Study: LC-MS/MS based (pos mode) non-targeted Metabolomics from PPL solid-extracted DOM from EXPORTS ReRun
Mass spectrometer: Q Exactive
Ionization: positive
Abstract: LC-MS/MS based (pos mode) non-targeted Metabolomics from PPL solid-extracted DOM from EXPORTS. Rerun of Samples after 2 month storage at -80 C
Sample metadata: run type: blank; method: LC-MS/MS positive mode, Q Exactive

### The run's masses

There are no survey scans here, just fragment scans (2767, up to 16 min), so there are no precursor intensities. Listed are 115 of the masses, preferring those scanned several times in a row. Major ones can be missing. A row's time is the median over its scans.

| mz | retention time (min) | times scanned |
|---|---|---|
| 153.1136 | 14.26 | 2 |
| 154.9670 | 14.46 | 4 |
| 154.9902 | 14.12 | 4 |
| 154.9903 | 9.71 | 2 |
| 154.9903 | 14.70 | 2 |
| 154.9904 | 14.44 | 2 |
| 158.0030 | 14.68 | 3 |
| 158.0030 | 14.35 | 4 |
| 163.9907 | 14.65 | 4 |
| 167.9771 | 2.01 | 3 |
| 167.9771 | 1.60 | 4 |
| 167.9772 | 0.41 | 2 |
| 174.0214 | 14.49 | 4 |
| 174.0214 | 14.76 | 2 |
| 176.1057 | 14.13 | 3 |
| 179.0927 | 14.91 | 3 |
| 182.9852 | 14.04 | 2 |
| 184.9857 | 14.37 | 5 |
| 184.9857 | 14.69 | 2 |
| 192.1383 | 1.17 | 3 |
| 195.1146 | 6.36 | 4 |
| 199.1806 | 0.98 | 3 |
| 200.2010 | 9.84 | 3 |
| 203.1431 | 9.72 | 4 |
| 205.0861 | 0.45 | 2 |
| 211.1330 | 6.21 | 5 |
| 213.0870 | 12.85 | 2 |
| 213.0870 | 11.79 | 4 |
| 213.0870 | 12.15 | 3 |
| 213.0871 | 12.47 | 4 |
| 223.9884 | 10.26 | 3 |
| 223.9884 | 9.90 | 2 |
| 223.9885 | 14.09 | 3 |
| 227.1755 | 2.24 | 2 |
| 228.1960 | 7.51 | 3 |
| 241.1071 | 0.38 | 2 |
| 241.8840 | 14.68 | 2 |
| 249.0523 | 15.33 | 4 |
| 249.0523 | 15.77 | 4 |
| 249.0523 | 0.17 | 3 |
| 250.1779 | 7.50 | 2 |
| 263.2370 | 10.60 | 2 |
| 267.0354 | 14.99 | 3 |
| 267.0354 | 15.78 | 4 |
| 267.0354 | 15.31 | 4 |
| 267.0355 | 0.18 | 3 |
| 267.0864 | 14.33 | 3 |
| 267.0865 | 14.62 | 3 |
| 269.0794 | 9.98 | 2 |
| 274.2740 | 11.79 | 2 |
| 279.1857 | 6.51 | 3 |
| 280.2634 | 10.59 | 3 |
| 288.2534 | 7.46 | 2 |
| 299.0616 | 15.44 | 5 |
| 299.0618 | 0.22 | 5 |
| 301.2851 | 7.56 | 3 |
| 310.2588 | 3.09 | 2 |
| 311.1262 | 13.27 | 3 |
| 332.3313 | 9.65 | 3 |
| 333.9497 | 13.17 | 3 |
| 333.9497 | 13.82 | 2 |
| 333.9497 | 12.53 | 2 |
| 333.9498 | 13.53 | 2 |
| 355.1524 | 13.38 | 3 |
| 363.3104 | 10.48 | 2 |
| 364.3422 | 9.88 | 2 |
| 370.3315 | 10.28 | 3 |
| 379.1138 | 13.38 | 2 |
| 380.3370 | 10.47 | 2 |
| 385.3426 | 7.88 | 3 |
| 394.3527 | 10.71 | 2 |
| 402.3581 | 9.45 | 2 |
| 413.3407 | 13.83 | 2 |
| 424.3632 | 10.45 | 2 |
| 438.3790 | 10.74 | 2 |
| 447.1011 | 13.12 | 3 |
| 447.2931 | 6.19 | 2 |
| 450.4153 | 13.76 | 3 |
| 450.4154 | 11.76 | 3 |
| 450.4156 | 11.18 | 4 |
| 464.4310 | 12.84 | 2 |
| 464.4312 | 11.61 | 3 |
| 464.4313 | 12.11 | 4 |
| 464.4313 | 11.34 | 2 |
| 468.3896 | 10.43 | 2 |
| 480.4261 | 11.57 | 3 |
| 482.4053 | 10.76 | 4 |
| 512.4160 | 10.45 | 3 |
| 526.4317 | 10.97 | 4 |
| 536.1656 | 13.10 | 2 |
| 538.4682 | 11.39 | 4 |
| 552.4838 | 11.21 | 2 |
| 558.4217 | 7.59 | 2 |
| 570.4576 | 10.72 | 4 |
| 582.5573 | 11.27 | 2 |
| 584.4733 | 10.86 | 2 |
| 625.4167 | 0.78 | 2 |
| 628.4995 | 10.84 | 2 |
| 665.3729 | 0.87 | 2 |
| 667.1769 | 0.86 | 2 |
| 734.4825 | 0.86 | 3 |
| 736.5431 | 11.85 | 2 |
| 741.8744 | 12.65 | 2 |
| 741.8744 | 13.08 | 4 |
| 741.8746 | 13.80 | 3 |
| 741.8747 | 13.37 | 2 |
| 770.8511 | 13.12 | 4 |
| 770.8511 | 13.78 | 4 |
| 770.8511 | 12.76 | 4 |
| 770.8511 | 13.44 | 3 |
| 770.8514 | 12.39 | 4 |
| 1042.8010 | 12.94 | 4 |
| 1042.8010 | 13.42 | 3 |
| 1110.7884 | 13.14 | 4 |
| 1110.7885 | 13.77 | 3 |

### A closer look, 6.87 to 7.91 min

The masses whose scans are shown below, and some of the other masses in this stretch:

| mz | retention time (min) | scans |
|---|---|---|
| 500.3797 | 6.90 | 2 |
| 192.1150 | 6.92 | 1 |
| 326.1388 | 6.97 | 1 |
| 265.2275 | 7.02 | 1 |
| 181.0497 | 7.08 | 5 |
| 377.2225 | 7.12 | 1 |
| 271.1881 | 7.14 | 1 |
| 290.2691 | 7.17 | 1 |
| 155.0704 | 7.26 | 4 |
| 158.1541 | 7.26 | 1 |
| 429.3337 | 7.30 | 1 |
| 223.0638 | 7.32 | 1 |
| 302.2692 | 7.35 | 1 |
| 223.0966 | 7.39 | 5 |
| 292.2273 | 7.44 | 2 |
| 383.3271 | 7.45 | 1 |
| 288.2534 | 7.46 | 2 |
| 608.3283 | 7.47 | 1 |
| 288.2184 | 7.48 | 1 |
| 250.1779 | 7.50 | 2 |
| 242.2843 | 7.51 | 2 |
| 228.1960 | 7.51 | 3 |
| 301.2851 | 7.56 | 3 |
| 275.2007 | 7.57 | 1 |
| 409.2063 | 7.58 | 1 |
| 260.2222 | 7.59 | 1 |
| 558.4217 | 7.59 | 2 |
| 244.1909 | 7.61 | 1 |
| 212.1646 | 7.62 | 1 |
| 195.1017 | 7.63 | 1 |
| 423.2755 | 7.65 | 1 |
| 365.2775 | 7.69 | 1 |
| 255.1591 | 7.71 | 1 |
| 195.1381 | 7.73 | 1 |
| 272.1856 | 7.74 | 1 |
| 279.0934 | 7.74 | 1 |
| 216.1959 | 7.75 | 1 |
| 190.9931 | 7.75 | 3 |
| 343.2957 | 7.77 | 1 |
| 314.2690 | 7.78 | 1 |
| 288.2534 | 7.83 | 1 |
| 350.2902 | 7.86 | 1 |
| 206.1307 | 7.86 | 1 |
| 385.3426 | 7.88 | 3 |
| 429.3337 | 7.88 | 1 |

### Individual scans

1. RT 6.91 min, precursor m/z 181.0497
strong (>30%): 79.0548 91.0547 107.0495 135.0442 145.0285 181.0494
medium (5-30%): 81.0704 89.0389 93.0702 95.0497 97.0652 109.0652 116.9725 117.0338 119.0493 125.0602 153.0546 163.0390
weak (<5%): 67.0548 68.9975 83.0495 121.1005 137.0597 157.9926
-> Level 3: related to the [M+H]+ ion of Cantharidin, CC12C(=O)OC(=O)C1(C)C1CCC2O1, with -CH4 (-16.0313 Da). So [M+H]+ of C9H8O4. The formula is firmer than the structure.
Peak formulas, by exact mass: m/z 67.0548 C5H7+ (C4H2O4 lost) | m/z 68.9975 C3HO2+ (C6H8O2 lost) | m/z 79.0548 C6H7+ (C3H2O4 lost) | m/z 81.0704 C6H9+ (C3O4 lost) | m/z 83.0495 C5H7O+ (C4H2O3 lost) | m/z 89.0389 C7H5+ (C2H4O4 lost) | m/z 91.0547 C7H7+ (C2H2O4 lost) | m/z 93.0702 C7H9+ (C2O4 lost) | m/z 95.0497 C6H7O+ (C3H2O3 lost) | m/z 107.0495 C7H7O+ (C2H2O3 lost) | m/z 109.0652 C7H9O+ (C2O3 lost) | m/z 117.0338 C8H5O+ (CH2O2 + H2O lost) | m/z 125.0602 C7H9O2+ (C2O2 lost) | m/z 135.0442 C8H7O2+ (CH2O2 lost) | m/z 137.0597 C8H9O2+ (CO2 lost) | m/z 153.0546 C8H9O3+ (CO lost) | m/z 163.0390 C9H7O3+ (H2O lost) | m/z 181.0494 C9H9O4+ (precursor)

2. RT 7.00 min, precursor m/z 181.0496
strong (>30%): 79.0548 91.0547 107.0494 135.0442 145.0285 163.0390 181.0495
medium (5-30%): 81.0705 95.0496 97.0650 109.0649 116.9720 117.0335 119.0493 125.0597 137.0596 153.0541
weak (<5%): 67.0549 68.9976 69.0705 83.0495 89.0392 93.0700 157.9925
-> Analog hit: Cantharidin | CC12C(=O)OC(=O)C1(C)C1CCC2O1 | [M+H]+ | delta -16.0313 | -CH4. Formula C9H8O4, [M+H]+. The formula is firmer than the structure.
Peak formulas, by exact mass: m/z 67.0549 C5H7+ (C4H2O4 lost) | m/z 68.9976 C3HO2+ (C6H8O2 lost) | m/z 79.0548 C6H7+ (C3H2O4 lost) | m/z 81.0705 C6H9+ (C3O4 lost) | m/z 83.0495 C5H7O+ (C4H2O3 lost) | m/z 89.0392 C7H5+ (C2H4O4 lost) | m/z 91.0547 C7H7+ (C2H2O4 lost) | m/z 93.0700 C7H9+ (C2O4 lost) | m/z 95.0496 C6H7O+ (C3H2O3 lost) | m/z 107.0494 C7H7O+ (C2H2O3 lost) | m/z 109.0649 C7H9O+ (C2O3 lost) | m/z 117.0335 C8H5O+ (CH2O2 + H2O lost) | m/z 125.0597 C7H9O2+ (C2O2 lost) | m/z 135.0442 C8H7O2+ (CH2O2 lost) | m/z 137.0596 C8H9O2+ (CO2 lost) | m/z 153.0541 C8H9O3+ (CO lost) | m/z 163.0390 C9H7O3+ (H2O lost) | m/z 181.0495 C9H9O4+ (precursor)

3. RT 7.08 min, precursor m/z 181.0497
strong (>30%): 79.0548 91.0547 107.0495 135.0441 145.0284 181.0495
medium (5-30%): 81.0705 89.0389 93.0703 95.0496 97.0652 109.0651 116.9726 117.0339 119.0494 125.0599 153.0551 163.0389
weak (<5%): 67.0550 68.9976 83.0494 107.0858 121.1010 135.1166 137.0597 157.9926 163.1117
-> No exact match. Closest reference: Cantharidin, CC12C(=O)OC(=O)C1(C)C1CCC2O1 ([M+H]+ 197.0808), shifted by -16.0313 (-CH4). Formula C9H8O4, [M+H]+. The scaffold is a hypothesis.
Peak formulas, by exact mass: m/z 67.0550 C5H7+ (C4H2O4 lost) | m/z 68.9976 C3HO2+ (C6H8O2 lost) | m/z 79.0548 C6H7+ (C3H2O4 lost) | m/z 81.0705 C6H9+ (C3O4 lost) | m/z 83.0494 C5H7O+ (C4H2O3 lost) | m/z 89.0389 C7H5+ (C2H4O4 lost) | m/z 91.0547 C7H7+ (C2H2O4 lost) | m/z 93.0703 C7H9+ (C2O4 lost) | m/z 95.0496 C6H7O+ (C3H2O3 lost) | m/z 107.0495 C7H7O+ (C2H2O3 lost) | m/z 109.0651 C7H9O+ (C2O3 lost) | m/z 117.0339 C8H5O+ (CH2O2 + H2O lost) | m/z 125.0599 C7H9O2+ (C2O2 lost) | m/z 135.0441 C8H7O2+ (CH2O2 lost) | m/z 137.0597 C8H9O2+ (CO2 lost) | m/z 153.0551 C8H9O3+ (CO lost) | m/z 163.0389 C9H7O3+ (H2O lost) | m/z 181.0495 C9H9O4+ (precursor)

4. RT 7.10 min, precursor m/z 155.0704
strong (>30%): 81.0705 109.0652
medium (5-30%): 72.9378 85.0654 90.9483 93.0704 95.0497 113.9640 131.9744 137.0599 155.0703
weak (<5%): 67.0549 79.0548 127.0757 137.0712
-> Likely formula C8H10O3 ([M+H]+, ion C8H11O3+).
Peak formulas, by exact mass: m/z 79.0548 C6H7+ (C2H4O3 lost) | m/z 81.0705 C6H9+ (C2H2O3 lost) | m/z 85.0654 C5H9O+ (C3H2O2 lost) | m/z 93.0704 C7H9+ (CH2O3 lost) | m/z 95.0497 C6H7O+ (C2H4O2 lost) | m/z 109.0652 C7H9O+ (CH2O2 lost) | m/z 137.0599 C8H9O2+ (H2O lost) | m/z 155.0703 C8H11O3+ (precursor)

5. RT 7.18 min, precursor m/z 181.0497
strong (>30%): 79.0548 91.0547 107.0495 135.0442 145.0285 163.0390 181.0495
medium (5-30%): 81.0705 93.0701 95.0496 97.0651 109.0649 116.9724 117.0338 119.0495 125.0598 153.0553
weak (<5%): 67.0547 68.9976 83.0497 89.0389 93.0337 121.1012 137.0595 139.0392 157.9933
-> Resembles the [M+H]+ spectrum of Cantharidin (CC12C(=O)OC(=O)C1(C)C1CCC2O1, m/z 197.0808); the precursor differs by -CH4. That gives C9H8O4 ([M+H]+). The scaffold is a hypothesis.
Peak formulas, by exact mass: m/z 67.0547 C5H7+ (C4H2O4 lost) | m/z 68.9976 C3HO2+ (C6H8O2 lost) | m/z 79.0548 C6H7+ (C3H2O4 lost) | m/z 81.0705 C6H9+ (C3O4 lost) | m/z 83.0497 C5H7O+ (C4H2O3 lost) | m/z 89.0389 C7H5+ (C2H4O4 lost) | m/z 91.0547 C7H7+ (C2H2O4 lost) | m/z 93.0337 C6H5O+ (C3H4O3 lost) | m/z 93.0701 C7H9+ (C2O4 lost) | m/z 95.0496 C6H7O+ (C3H2O3 lost) | m/z 107.0495 C7H7O+ (C2H2O3 lost) | m/z 109.0649 C7H9O+ (C2O3 lost) | m/z 117.0338 C8H5O+ (CH2O2 + H2O lost) | m/z 125.0598 C7H9O2+ (C2O2 lost) | m/z 135.0442 C8H7O2+ (CH2O2 lost) | m/z 137.0595 C8H9O2+ (CO2 lost) | m/z 153.0553 C8H9O3+ (CO lost) | m/z 163.0390 C9H7O3+ (H2O lost) | m/z 181.0495 C9H9O4+ (precursor)

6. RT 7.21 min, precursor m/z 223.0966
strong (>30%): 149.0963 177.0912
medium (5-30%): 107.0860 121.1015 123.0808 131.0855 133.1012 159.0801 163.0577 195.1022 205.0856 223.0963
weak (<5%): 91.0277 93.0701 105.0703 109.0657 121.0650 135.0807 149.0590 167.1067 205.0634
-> Likely formula C12H14O4 ([M+H]+, ion C12H15O4+).
Peak formulas, by exact mass: m/z 93.0701 C7H9+ (C5H6O4 lost) | m/z 105.0703 C8H9+ (C4H6O4 lost) | m/z 107.0860 C8H11+ (C4H4O4 lost) | m/z 121.1015 C9H13+ (C3H2O4 lost) | m/z 123.0808 C8H11O+ (C4H4O3 lost) | m/z 131.0855 C10H11+ (C2H4O4 lost) | m/z 133.1012 C10H13+ (C2H2O4 lost) | m/z 135.0807 C9H11O+ (C3H4O3 lost) | m/z 149.0963 C10H13O+ (C2H2O3 lost) | m/z 159.0801 C11H11O+ (CH2O2 + H2O lost) | m/z 167.1067 C10H15O2+ (C2O2 lost) | m/z 177.0912 C11H13O2+ (CH2O2 lost) | m/z 195.1022 C11H15O3+ (CO lost) | m/z 205.0856 C12H13O3+ (H2O lost) | m/z 223.0963 C12H15O4+ (precursor)

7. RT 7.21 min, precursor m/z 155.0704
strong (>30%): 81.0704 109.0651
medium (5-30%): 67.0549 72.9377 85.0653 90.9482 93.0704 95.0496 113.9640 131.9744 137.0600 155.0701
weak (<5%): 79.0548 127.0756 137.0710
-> Likely formula C8H10O3 ([M+H]+, ion C8H11O3+).
Peak formulas, by exact mass: m/z 67.0549 C5H7+ (C3H4O3 lost) | m/z 79.0548 C6H7+ (C2H4O3 lost) | m/z 81.0704 C6H9+ (C2H2O3 lost) | m/z 85.0653 C5H9O+ (C3H2O2 lost) | m/z 93.0704 C7H9+ (CH2O3 lost) | m/z 95.0496 C6H7O+ (C2H4O2 lost) | m/z 109.0651 C7H9O+ (CH2O2 lost) | m/z 137.0600 C8H9O2+ (H2O lost) | m/z 155.0701 C8H11O3+ (precursor)

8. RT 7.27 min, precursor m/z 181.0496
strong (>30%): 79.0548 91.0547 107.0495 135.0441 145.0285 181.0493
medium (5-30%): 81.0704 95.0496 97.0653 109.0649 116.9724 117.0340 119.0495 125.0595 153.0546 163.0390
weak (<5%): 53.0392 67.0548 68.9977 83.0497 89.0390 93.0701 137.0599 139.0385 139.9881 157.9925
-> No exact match. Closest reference: Cantharidin, CC12C(=O)OC(=O)C1(C)C1CCC2O1 ([M+H]+ 197.0808), shifted by -16.0313 (-CH4). That gives C9H8O4 ([M+H]+). Treat the relationship as a lead only.
Peak formulas, by exact mass: m/z 67.0548 C5H7+ (C4H2O4 lost) | m/z 68.9977 C3HO2+ (C6H8O2 lost) | m/z 79.0548 C6H7+ (C3H2O4 lost) | m/z 81.0704 C6H9+ (C3O4 lost) | m/z 83.0497 C5H7O+ (C4H2O3 lost) | m/z 89.0390 C7H5+ (C2H4O4 lost) | m/z 91.0547 C7H7+ (C2H2O4 lost) | m/z 93.0701 C7H9+ (C2O4 lost) | m/z 95.0496 C6H7O+ (C3H2O3 lost) | m/z 107.0495 C7H7O+ (C2H2O3 lost) | m/z 109.0649 C7H9O+ (C2O3 lost) | m/z 117.0340 C8H5O+ (CH2O2 + H2O lost) | m/z 125.0595 C7H9O2+ (C2O2 lost) | m/z 135.0441 C8H7O2+ (CH2O2 lost) | m/z 137.0599 C8H9O2+ (CO2 lost) | m/z 153.0546 C8H9O3+ (CO lost) | m/z 163.0390 C9H7O3+ (H2O lost) | m/z 181.0493 C9H9O4+ (precursor)

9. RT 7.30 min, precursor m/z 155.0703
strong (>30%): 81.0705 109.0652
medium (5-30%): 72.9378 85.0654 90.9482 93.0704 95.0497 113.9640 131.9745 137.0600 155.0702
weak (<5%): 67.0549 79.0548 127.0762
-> Likely formula C8H10O3 ([M+H]+, ion C8H11O3+).
Peak formulas, by exact mass: m/z 67.0549 C5H7+ (C3H4O3 lost) | m/z 79.0548 C6H7+ (C2H4O3 lost) | m/z 81.0705 C6H9+ (C2H2O3 lost) | m/z 85.0654 C5H9O+ (C3H2O2 lost) | m/z 93.0704 C7H9+ (CH2O3 lost) | m/z 95.0497 C6H7O+ (C2H4O2 lost) | m/z 109.0652 C7H9O+ (CH2O2 lost) | m/z 137.0600 C8H9O2+ (H2O lost) | m/z 155.0702 C8H11O3+ (precursor)

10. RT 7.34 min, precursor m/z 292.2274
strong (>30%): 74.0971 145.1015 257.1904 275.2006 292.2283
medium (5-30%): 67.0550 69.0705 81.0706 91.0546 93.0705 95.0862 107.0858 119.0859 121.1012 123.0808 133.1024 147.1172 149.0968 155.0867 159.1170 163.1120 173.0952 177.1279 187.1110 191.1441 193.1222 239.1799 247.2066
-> The ion is C18H30NO2+.
Peak formulas, by exact mass: m/z 67.0550 C5H7+ | m/z 69.0705 C5H9+ | m/z 74.0971 C4H12N+ | m/z 81.0706 C6H9+ | m/z 91.0546 C7H7+ | m/z 93.0705 C7H9+ (C11H21NO2 lost) | m/z 95.0862 C7H11+ (C11H19NO2 lost) | m/z 107.0858 C8H11+ (C10H19NO2 lost) | m/z 119.0859 C9H11+ (C9H19NO2 lost) | m/z 121.1012 C9H13+ (C9H17NO2 lost) | m/z 123.0808 C8H11O+ (C10H19NO lost) | m/z 133.1024 C10H13+ (C8H17NO2 lost) | m/z 145.1015 C11H13+ (C7H17NO2 lost) | m/z 147.1172 C11H15+ (C7H15NO2 lost) | m/z 149.0968 C10H13O+ (C8H17NO lost) | m/z 155.0867 C12H11+ | m/z 159.1170 C12H15+ (C6H15NO2 lost) | m/z 163.1120 C11H15O+ (C7H15NO lost) | m/z 177.1279 C12H17O+ (C6H13NO lost) | m/z 191.1441 C13H19O+ (C5H11NO lost) | m/z 193.1222 C12H17O2+ (C6H13N lost) | m/z 239.1799 C18H23+ (2 H2O + NH3 lost) | m/z 247.2066 C17H27O+ (CH3NO lost) | m/z 257.1904 C18H25O+ (H2O + NH3 lost) | m/z 275.2006 C18H27O2+ (NH3 lost) | m/z 292.2283 C18H30NO2+ (precursor)

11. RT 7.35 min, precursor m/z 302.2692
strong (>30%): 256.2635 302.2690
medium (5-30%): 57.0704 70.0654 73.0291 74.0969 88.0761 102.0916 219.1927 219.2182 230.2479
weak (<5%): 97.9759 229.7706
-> Likely formula C17H35NO3 ([M+H]+, ion C17H36NO3+).
Peak formulas, by exact mass: m/z 57.0704 C4H9+ | m/z 70.0654 C4H8N+ | m/z 73.0291 C3H5O2+ | m/z 74.0969 C4H12N+ | m/z 88.0761 C4H10NO+ | m/z 102.0916 C5H12NO+ | m/z 230.2479 C14H32NO+ (C3H4O2 lost) | m/z 256.2635 C16H34NO+ (CH2O2 lost) | m/z 302.2690 C17H36NO3+ (precursor)

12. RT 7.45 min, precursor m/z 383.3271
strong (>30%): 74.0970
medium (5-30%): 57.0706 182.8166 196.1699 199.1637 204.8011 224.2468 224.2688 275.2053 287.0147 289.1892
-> Tentative composition C22H43N2O3+.
Peak formulas, by exact mass: m/z 57.0706 C4H9+ | m/z 74.0970 C4H12N+ | m/z 196.1699 C12H22NO+ (C10H21NO2 lost)

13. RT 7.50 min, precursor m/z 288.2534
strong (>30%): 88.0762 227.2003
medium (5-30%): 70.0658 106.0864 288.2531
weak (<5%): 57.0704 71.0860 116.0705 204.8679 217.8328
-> Putatively Lauryl diethanolamide (C16H33NO3, [M+H]+): CCCCCCCCCCCC(=O)N(CCO)CCO Chain, branch and double-bond positions are not determined. (Lipids and lipid-like molecules > Fatty Acyls).
Peak formulas, by exact mass: m/z 70.0658 C4H8N+ | m/z 71.0860 C5H11+ | m/z 88.0762 C4H10NO+ | m/z 106.0864 C4H12NO2+ (C12H22O lost) | m/z 227.2003 C14H27O2+ (C2H7NO lost) | m/z 288.2531 C16H34NO3+ (precursor)

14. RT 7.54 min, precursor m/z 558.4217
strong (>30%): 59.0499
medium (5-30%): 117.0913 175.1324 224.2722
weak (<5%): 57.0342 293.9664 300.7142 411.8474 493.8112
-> Best structure, with high confidence: PPG (9), CC(O)COC(C)COC(C)COC(C)COC(C)COC(C)COC(C)COC(C)COC(C)CO (C27H56O10, [M+NH4]+). Likely class: Organooxygen compounds.
Peak formulas, by exact mass: m/z 57.0342 C3H5O+ | m/z 59.0499 C3H7O+ | m/z 117.0913 C6H13O2+ | m/z 175.1324 C9H19O3+
Candidates for C27H56O10 [M+NH4]+, with the chance of each: PPG (9), CC(O)COC(C)COC(C)COC(C)COC(C)COC(C)COC(C)COC(C)COC(C)CO 0.96 | other 0.04

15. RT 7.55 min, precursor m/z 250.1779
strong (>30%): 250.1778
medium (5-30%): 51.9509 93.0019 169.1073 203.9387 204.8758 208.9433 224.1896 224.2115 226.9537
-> The ion is C13H25NNaO2+. Another ion of the same compound would help confirm this.

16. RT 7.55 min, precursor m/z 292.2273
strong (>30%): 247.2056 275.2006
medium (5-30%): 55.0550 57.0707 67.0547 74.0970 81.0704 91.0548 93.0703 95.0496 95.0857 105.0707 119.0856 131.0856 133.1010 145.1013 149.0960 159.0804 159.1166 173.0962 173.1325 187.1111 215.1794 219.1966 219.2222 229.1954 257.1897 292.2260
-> Tentative composition C18H30NO2+.
Peak formulas, by exact mass: m/z 55.0550 C4H7+ | m/z 57.0707 C4H9+ | m/z 67.0547 C5H7+ | m/z 74.0970 C4H12N+ | m/z 81.0704 C6H9+ | m/z 91.0548 C7H7+ | m/z 93.0703 C7H9+ (C11H21NO2 lost) | m/z 95.0496 C6H7O+ (C12H23NO lost) | m/z 95.0857 C7H11+ (C11H19NO2 lost) | m/z 105.0707 C8H9+ (C10H21NO2 lost) | m/z 119.0856 C9H11+ (C9H19NO2 lost) | m/z 131.0856 C10H11+ (C8H19NO2 lost) | m/z 133.1010 C10H13+ (C8H17NO2 lost) | m/z 145.1013 C11H13+ (C7H17NO2 lost) | m/z 149.0960 C10H13O+ (C8H17NO lost) | m/z 159.0804 C11H11O+ | m/z 159.1166 C12H15+ (C6H15NO2 lost) | m/z 173.1325 C13H17+ (C5H13NO2 lost) | m/z 215.1794 C16H23+ (C2H7NO2 lost) | m/z 229.1954 C17H25+ (CH5NO2 lost) | m/z 247.2056 C17H27O+ (CH3NO lost) | m/z 275.2006 C18H27O2+ (NH3 lost) | m/z 292.2260 C18H30NO2+ (precursor)

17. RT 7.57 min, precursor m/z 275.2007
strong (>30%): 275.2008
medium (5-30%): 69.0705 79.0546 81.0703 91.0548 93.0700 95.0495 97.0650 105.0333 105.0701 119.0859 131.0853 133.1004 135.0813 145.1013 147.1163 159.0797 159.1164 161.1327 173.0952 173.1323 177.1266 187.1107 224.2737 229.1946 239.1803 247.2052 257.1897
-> The ion is C18H27O2+.
Peak formulas, by exact mass: m/z 69.0705 C5H9+ | m/z 79.0546 C6H7+ (C12H20O2 lost) | m/z 81.0703 C6H9+ (C12H18O2 lost) | m/z 91.0548 C7H7+ (C11H20O2 lost) | m/z 93.0700 C7H9+ (C11H18O2 lost) | m/z 95.0495 C6H7O+ (C12H20O lost) | m/z 97.0650 C6H9O+ (C12H18O lost) | m/z 105.0333 C7H5O+ (C11H22O lost) | m/z 105.0701 C8H9+ (C10H18O2 lost) | m/z 119.0859 C9H11+ (C9H16O2 lost) | m/z 131.0853 C10H11+ (C8H16O2 lost) | m/z 135.0813 C9H11O+ (C9H16O lost) | m/z 145.1013 C11H13+ (C7H14O2 lost) | m/z 147.1163 C11H15+ (C7H12O2 lost) | m/z 159.1164 C12H15+ (C6H12O2 lost) | m/z 161.1327 C12H17+ (C6H10O2 lost) | m/z 173.1323 C13H17+ (C5H10O2 lost) | m/z 239.1803 C18H23+ (2 H2O lost) | m/z 275.2008 C18H27O2+ (precursor)

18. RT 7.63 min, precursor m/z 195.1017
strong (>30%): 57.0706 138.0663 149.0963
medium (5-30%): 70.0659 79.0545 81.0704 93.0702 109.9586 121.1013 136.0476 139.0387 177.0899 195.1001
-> Likely formula C11H14O3 ([M+H]+, ion C11H15O3+).
Peak formulas, by exact mass: m/z 57.0706 C4H9+ (C7H6O3 lost) | m/z 79.0545 C6H7+ (C5H8O3 lost) | m/z 81.0704 C6H9+ (C5H6O3 lost) | m/z 93.0702 C7H9+ (C4H6O3 lost) | m/z 121.1013 C9H13+ (C2H2O3 lost) | m/z 139.0387 C7H7O3+ (C4H8 lost) | m/z 149.0963 C10H13O+ (CH2O2 lost) | m/z 195.1001 C11H15O3+ (precursor)

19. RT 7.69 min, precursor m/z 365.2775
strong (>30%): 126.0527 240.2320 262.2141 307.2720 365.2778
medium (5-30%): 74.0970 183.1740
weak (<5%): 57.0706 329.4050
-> [M+Na]+ of C19H38N2O3: Lauramidopropyl betaine, CCCCCCCCCCCC(=O)NCCC[N+](C)(C)CC(=O)[O-], or an isomer much like it. Likely class: Carboxylic acids and derivatives.
Peak formulas, by exact mass: m/z 57.0706 C4H9+ | m/z 74.0970 C4H12N+ | m/z 126.0527 C4H9NNaO2+ | m/z 183.1740 C12H23O+ (C7H15N2NaO2 lost) | m/z 240.2320 C15H30NO+ (C4H8NNaO2 lost) | m/z 262.2141 C15H29NNaO+ (C4H9NO2 lost) | m/z 307.2720 C17H36N2NaO+ (C2H2O2 lost) | m/z 365.2778 C19H38N2NaO3+ (precursor)

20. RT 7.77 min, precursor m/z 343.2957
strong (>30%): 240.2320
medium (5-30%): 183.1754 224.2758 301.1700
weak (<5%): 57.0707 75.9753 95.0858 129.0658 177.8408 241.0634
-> Elutes with scan 19, and together they fit one molecule, C19H38N2O3, as [M+Na]+ there and [M+H]+ here. That would make the ion C19H39N2O3+.
Peak formulas, by exact mass: m/z 57.0707 C4H9+ | m/z 95.0858 C7H11+ | m/z 129.0658 C5H9N2O2+ | m/z 183.1754 C12H23O+ (C7H16N2O2 lost) | m/z 240.2320 C15H30NO+ (C4H9NO2 lost)

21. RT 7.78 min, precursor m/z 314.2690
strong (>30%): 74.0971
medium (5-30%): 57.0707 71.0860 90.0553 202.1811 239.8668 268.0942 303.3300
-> Likely formula C18H35NO3 ([M+H]+, ion C18H36NO3+).
Peak formulas, by exact mass: m/z 57.0707 C4H9+ | m/z 71.0860 C5H11+ | m/z 74.0971 C4H12N+ | m/z 90.0553 C3H8NO2+ | m/z 202.1811 C11H24NO2+ (C7H12O lost)
Candidates for C18H35NO3 [M+H]+, with the chance of each: 14-(butylamino)-14-oxotetradecanoic acid, CCCCNC(=O)CCCCCCCCCCCCC(=O)O 0.09 | CCN(CC)C(=O)CCCCCCCCCCCCC(=O)O (in silico) 0.05 | other 0.86

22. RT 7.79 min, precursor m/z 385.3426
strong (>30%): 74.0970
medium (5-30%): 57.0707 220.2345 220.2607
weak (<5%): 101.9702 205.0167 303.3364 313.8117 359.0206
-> Likely formula C22H44N2O3 ([M+H]+, ion C22H45N2O3+).
Peak formulas, by exact mass: m/z 57.0707 C4H9+ | m/z 74.0970 C4H12N+

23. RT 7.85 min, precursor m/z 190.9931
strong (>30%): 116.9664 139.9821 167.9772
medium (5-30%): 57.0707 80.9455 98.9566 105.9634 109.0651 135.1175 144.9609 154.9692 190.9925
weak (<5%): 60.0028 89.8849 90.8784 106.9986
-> Likely inorganic or metal-containing ion.

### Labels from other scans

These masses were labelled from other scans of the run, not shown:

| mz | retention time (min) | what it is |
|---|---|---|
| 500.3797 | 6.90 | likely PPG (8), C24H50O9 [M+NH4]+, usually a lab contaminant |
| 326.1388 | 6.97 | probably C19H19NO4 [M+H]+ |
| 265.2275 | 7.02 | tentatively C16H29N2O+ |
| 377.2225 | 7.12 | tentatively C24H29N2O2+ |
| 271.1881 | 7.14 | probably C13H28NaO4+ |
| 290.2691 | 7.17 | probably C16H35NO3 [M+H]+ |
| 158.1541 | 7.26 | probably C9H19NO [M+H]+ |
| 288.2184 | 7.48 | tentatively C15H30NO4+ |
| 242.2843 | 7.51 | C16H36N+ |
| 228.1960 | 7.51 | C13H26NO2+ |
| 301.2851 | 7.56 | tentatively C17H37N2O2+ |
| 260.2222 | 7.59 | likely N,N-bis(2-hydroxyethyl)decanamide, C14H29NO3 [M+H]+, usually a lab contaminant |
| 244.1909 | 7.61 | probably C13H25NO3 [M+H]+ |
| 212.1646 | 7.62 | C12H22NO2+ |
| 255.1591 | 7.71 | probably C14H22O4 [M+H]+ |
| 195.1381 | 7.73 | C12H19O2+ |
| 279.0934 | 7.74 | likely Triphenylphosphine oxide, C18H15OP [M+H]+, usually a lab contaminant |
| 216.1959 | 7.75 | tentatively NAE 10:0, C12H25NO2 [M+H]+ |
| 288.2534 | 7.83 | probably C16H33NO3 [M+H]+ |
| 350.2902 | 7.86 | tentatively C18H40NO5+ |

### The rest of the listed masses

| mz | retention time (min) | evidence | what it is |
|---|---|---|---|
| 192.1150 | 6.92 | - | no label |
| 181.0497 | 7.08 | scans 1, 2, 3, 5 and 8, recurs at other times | probably C9H8O4 [M+H]+ (perhaps background, or a peak's tail) |
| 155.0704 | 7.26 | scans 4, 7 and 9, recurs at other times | probably C8H10O3 [M+H]+ (perhaps background, or a peak's tail) |
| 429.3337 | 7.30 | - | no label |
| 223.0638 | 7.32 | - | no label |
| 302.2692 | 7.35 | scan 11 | probably C17H35NO3 [M+H]+ |
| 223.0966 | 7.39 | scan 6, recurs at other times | probably C12H14O4 [M+H]+ (perhaps background, or a peak's tail) |
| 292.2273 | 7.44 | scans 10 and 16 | C18H30NO2+ |
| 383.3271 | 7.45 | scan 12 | tentatively C22H43N2O3+ |
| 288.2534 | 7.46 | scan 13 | putatively Lauryl diethanolamide or an isomer, C16H33NO3 [M+H]+, usually a lab contaminant |
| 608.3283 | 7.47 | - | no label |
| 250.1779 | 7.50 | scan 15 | probably C13H25NNaO2+ |
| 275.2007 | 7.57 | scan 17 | C18H27O2+ |
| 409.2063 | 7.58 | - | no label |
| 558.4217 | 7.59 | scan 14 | PPG (9), C27H56O10 [M+NH4]+, usually a lab contaminant |
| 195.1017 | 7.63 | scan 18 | probably C11H14O3 [M+H]+ |
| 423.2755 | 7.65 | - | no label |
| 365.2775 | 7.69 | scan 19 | Lauramidopropyl betaine or an isomer, C19H38N2O3 [M+Na]+, usually a lab contaminant |
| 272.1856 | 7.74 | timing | probably [M+NH4]+ of the molecule that gives 255.1591 (C14H22O4) |
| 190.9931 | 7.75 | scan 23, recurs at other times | probably an inorganic or metal-containing ion (perhaps background, or a peak's tail) |
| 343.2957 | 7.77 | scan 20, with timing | probably [M+H]+ of the molecule that gives 365.2775 (Lauramidopropyl betaine or an isomer), usually a lab contaminant |
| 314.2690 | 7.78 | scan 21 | probably C18H35NO3 [M+H]+ |
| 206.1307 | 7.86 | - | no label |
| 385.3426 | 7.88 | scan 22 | probably C22H44N2O3 [M+H]+ |
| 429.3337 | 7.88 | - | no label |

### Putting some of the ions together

- At 7.69 min, 2 masses probably come from one molecule, Lauramidopropyl betaine or an isomer (C19H38N2O3), usually a lab contaminant: 365.2775 [M+Na]+ and 343.2957 [M+H]+.
- At 7.71 min, 2 masses probably come from one molecule, C14H22O4: 255.1591 [M+H]+ and 272.1856 [M+NH4]+.